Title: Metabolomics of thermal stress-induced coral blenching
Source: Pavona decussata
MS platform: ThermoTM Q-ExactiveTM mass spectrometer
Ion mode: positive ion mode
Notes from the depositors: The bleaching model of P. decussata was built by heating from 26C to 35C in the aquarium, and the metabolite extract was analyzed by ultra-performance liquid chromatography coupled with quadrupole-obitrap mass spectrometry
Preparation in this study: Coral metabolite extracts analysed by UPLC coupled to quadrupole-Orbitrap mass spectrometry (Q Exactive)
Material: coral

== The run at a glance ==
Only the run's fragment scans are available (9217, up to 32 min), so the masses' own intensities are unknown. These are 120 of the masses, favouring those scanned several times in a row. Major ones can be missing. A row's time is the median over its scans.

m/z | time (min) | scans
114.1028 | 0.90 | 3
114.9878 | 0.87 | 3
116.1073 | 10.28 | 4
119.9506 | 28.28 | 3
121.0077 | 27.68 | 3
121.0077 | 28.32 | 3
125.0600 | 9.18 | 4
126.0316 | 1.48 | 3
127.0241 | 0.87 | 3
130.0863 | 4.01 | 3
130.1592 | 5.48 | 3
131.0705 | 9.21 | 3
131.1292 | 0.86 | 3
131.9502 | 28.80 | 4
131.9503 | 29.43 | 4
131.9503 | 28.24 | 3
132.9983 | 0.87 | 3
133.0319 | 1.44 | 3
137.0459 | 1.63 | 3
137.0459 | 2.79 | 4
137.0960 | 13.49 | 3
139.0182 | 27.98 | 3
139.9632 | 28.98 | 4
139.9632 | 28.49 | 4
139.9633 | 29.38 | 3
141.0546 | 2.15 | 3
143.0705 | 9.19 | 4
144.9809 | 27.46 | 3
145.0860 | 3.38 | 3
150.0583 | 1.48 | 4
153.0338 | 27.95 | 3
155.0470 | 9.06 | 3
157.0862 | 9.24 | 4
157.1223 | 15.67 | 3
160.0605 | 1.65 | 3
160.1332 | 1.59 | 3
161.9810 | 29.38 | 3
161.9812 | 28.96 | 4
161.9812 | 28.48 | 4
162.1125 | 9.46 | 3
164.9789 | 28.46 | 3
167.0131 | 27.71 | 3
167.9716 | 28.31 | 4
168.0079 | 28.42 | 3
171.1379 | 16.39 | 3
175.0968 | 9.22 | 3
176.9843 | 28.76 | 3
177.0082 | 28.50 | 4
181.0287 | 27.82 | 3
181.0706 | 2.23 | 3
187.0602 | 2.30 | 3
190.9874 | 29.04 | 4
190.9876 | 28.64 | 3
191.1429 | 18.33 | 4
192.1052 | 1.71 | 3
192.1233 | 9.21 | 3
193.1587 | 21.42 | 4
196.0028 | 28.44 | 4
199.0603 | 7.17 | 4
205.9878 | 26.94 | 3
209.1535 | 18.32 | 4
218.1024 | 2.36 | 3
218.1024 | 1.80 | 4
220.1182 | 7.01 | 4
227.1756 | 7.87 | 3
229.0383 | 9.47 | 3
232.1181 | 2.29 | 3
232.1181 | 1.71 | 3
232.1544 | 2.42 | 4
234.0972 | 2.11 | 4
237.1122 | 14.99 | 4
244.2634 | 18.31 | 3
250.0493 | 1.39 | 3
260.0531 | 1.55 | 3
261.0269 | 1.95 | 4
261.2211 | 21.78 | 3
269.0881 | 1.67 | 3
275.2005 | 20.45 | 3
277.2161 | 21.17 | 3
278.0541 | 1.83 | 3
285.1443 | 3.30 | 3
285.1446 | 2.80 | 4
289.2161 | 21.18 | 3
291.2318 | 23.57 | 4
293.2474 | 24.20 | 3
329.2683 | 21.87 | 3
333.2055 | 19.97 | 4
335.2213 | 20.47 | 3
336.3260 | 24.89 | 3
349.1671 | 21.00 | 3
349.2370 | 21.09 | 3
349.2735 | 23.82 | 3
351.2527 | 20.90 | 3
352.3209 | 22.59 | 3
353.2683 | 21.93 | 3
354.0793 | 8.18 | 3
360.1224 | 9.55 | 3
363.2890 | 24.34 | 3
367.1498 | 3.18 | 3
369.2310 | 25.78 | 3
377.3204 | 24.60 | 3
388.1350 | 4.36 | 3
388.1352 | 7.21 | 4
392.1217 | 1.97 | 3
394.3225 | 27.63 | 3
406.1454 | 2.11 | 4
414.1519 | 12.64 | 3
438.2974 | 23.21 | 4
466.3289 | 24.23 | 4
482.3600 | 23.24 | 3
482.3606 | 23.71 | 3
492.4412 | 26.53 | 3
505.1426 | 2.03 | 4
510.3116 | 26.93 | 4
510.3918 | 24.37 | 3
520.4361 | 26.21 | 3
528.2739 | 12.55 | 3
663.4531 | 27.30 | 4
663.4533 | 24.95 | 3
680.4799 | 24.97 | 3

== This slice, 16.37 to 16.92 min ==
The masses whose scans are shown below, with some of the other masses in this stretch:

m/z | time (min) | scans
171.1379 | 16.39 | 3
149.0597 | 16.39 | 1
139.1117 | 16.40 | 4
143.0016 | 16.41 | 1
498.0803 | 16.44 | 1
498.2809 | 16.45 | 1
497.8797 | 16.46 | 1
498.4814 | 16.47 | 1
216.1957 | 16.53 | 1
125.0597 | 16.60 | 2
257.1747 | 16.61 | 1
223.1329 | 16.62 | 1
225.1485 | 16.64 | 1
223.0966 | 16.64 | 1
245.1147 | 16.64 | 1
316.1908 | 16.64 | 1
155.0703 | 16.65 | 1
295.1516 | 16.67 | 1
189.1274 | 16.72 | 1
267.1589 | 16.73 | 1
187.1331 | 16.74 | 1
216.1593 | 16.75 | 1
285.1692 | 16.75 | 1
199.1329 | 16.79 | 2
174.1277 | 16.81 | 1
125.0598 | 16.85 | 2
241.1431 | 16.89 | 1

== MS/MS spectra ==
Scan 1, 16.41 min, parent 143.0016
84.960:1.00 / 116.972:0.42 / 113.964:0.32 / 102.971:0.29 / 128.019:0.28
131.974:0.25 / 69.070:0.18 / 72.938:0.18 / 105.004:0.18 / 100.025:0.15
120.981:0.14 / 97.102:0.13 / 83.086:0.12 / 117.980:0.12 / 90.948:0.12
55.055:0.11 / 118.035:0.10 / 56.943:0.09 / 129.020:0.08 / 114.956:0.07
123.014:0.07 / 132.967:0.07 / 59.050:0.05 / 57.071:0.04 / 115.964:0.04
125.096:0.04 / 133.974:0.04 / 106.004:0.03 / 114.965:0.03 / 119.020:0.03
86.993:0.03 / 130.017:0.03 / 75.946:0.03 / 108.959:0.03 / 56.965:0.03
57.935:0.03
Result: Likely inorganic or metal-containing ion. Confidence 0.80.

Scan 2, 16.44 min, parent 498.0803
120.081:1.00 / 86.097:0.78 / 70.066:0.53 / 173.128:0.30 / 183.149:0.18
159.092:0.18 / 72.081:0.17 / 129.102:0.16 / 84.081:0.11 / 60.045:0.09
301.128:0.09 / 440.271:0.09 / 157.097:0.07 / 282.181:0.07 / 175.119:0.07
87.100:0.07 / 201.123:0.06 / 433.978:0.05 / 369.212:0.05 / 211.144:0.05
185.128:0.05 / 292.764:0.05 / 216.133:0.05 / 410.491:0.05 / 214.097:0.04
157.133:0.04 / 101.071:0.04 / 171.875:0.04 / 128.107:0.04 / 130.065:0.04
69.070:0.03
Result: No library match. Formula: undetermined. Fragments with one fitting formula: 159.092 C10H11N2+, 120.081 C8H10N+, 86.097 C5H12N+, 72.081 C4H10N+, 70.066 C4H8N+. Possible markers: 159.092 (tryptophan immonium), 120.081 (phenylalanine immonium), 86.097 (leucine or isoleucine immonium).

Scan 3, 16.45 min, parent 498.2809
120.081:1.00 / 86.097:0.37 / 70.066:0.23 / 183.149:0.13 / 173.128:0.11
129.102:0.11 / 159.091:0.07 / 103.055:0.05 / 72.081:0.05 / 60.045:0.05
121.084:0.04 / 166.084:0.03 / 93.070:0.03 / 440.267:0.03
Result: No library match. Tentative formulas, best first: C24H40N3O8+, score 0.23. Fragments with one fitting formula: 120.081 C8H10N+, 103.055 C8H7+, 86.097 C5H12N+, 70.066 C4H8N+. Possible markers: 120.081 (phenylalanine immonium), 86.097 (leucine or isoleucine immonium), 70.066 (proline immonium).

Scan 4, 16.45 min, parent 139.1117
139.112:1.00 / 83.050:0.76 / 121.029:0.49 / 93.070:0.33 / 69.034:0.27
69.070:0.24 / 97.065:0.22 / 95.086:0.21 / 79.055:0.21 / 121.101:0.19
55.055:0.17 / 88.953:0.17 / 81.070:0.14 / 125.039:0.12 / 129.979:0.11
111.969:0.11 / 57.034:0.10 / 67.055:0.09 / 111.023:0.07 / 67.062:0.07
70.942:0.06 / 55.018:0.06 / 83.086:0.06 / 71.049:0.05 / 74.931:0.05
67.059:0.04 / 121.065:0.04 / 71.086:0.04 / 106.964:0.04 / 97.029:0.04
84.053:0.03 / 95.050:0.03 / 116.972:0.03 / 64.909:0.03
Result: Assigned product ions: 93.070 C7H9+, 83.050 C5H7O+. The ion is C9H15O+. Confidence 1.00.

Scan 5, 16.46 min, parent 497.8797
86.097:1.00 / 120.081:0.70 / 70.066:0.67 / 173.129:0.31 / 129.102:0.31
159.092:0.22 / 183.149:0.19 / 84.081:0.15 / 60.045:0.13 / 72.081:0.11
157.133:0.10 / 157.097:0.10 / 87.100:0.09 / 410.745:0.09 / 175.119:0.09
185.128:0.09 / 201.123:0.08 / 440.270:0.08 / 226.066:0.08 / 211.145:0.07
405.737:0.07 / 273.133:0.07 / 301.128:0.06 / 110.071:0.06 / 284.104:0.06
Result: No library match. Formula: undetermined. Fragments with one fitting formula: 173.129 C8H17N2O2+, 159.092 C10H11N2+, 120.081 C8H10N+, 86.097 C5H12N+, 70.066 C4H8N+. Possible markers: 159.092 (tryptophan immonium), 120.081 (phenylalanine immonium), 86.097 (leucine or isoleucine immonium).

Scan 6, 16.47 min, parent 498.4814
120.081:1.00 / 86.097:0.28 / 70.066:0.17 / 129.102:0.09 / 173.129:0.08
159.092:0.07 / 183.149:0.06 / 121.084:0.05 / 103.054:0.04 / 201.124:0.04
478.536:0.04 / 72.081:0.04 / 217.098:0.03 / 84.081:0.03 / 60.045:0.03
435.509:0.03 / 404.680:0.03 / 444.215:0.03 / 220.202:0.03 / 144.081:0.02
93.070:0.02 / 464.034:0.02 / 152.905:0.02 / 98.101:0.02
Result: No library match. Formula: undetermined. Fragments with one fitting formula: 159.092 C10H11N2+, 129.102 C6H13N2O+, 120.081 C8H10N+, 86.097 C5H12N+, 70.066 C4H8N+. Possible markers: 120.081 (phenylalanine immonium), 86.097 (leucine or isoleucine immonium), 70.066 (proline immonium).

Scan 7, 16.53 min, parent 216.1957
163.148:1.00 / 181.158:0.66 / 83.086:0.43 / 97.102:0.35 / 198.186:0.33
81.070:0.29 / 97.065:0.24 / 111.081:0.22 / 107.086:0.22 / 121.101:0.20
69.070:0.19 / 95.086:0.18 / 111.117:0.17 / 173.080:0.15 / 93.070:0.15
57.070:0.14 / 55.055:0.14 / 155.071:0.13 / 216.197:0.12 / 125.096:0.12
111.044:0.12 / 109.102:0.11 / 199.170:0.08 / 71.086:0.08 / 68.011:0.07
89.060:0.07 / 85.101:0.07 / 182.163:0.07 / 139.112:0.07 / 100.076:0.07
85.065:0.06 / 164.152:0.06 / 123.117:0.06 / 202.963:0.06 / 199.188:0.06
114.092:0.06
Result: Peaks explained: 198.186 C12H24NO+, 181.158 C12H21O+, 163.148 C12H19+, 97.102 C7H13+, 83.086 C6H11+, 81.070 C6H9+. The ion is C12H26NO2+. Confidence 1.00.

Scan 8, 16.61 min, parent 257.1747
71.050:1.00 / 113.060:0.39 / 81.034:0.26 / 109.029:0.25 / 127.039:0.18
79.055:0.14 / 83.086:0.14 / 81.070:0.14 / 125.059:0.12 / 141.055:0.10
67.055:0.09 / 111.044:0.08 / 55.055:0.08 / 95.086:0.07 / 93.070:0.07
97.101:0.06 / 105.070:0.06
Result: Peaks explained: 113.060 C6H9O2+, 71.050 C4H7O+. The ion is C14H25O4+. Confidence 0.99.

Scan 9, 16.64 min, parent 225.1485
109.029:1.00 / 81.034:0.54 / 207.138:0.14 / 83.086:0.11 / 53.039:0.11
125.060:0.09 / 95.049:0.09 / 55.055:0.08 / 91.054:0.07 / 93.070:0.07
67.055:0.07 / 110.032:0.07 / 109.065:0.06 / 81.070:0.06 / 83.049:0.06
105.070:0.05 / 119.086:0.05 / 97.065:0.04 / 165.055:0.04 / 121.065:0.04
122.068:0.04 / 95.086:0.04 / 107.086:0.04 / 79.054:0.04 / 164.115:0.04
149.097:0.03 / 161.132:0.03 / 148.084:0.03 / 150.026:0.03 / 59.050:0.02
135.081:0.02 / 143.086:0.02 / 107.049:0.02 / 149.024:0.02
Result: The ion is C13H21O3+. Confidence 1.00.

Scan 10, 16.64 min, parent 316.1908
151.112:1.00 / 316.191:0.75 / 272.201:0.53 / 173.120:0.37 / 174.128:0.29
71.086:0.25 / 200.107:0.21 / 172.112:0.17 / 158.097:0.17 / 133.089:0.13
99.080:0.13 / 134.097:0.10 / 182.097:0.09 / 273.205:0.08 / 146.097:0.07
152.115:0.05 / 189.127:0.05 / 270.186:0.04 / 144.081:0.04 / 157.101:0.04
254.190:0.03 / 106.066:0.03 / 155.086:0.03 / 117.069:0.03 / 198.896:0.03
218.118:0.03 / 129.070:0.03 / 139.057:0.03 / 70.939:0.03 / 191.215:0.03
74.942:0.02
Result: Fragment formulas: 272.201 C18H26NO+, 200.107 C13H14NO+, 174.128 C12H16N+, 172.112 C12H14N+, 151.112 C10H15O+, 71.086 C5H11+. C19H26NO3+; most likely C19H25NO3 as [M+H]+. No structure assigned. Confidence 0.77.

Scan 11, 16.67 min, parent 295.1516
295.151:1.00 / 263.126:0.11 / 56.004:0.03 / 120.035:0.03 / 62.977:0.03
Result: Best ion formula, uncertain: C14H24NaO5+. Confidence 0.70.

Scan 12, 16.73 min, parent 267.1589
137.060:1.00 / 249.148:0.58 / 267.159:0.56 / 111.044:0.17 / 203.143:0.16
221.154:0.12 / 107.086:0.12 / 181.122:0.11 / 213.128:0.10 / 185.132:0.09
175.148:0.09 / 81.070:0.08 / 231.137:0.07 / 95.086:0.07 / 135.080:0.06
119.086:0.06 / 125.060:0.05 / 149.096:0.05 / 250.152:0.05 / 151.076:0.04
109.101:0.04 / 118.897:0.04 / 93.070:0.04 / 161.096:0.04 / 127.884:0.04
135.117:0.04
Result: Fragments: 249.148 C15H21O3+, 137.060 C8H9O2+, 111.044 C6H7O2+. The ion is C15H23O4+. Confidence 1.00.

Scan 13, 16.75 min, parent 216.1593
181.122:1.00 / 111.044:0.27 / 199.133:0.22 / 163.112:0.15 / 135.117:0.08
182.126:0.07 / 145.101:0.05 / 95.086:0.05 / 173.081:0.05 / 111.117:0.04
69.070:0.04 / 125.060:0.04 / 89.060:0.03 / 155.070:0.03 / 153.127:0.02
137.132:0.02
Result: Assigned product ions: 199.133 C11H19O3+, 181.122 C11H17O2+, 111.044 C6H7O2+. C11H22NO3+; most likely C11H18O3 as [M+NH4]+. No structure assigned. Confidence 0.99.

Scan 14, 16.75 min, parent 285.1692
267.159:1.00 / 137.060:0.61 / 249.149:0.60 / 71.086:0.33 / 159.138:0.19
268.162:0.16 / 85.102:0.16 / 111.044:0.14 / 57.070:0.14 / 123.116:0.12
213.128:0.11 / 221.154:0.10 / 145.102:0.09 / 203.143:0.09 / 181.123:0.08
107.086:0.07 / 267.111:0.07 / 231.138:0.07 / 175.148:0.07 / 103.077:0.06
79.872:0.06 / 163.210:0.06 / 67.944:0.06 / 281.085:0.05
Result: C15H25O5+; most likely C15H24O5 as [M+H]+. No structure assigned. Confidence 0.97.
Structure candidates for C15H24O5 [M+H]+, most likely first: Dihydroartemisinin, CC1CCC2C(C)C(O)OC3OC4(C)CCC1C32OO4 (0.15) | Dayaolingzhilactone A, CC1=C(C)C(O)(CCCCCCCCC(=O)O)OC1=O (0.09) | something else (0.76)

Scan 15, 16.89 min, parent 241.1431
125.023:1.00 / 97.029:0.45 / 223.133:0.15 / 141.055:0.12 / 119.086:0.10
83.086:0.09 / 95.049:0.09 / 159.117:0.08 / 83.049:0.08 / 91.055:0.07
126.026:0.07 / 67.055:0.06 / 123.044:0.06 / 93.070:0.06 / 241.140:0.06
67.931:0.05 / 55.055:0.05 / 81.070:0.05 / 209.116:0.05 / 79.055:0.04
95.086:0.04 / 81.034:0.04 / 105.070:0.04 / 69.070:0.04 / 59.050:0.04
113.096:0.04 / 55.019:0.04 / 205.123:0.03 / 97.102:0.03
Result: Assigned ions: 223.133 C13H19O3+, 141.055 C7H9O3+, 125.023 C6H5O3+, 97.029 C5H5O2+. The ion is C13H21O4+. Confidence 0.95.

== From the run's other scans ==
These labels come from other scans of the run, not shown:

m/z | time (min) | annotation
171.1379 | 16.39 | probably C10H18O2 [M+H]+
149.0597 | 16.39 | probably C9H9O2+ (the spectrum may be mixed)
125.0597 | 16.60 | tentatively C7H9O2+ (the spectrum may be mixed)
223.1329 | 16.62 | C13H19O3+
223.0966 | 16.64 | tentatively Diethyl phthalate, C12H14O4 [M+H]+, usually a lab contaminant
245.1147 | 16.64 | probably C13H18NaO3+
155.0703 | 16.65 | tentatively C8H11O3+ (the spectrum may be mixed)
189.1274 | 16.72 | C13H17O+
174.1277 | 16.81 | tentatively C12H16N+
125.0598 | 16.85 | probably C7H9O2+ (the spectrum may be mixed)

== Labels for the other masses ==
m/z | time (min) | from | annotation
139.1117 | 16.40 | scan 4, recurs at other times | C9H15O+ (perhaps background, or a peak's tail)
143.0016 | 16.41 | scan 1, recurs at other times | probably an inorganic or metal-containing ion (perhaps background, or a peak's tail)
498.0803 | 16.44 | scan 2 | unknown
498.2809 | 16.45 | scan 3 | unknown
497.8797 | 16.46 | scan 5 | unknown
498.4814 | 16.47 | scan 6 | unknown
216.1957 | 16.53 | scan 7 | C12H26NO2+
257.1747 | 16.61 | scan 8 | C14H25O4+
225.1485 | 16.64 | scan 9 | C13H21O3+
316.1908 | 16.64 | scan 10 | probably C19H25NO3 [M+H]+
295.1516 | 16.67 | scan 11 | tentatively C14H24NaO5+
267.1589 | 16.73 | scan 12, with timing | probably [M+H-H2O]+ of the molecule that gives 285.1692 (C15H24O5)
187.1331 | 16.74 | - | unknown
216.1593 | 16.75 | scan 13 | probably C11H18O3 [M+NH4]+
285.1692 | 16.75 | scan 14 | probably C15H24O5 [M+H]+
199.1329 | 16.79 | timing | probably [M+H]+ of the molecule that gives 216.1593 (C11H18O3)
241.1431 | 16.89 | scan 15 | C13H21O4+

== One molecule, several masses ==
- At 16.75 min, 2 masses probably come from one molecule, C11H18O3: 216.1593 [M+NH4]+ and 199.1329 [M+H]+.
- At 16.75 min, 2 masses probably come from one molecule, C15H24O5: 285.1692 [M+H]+ and 267.1589 [M+H-H2O]+.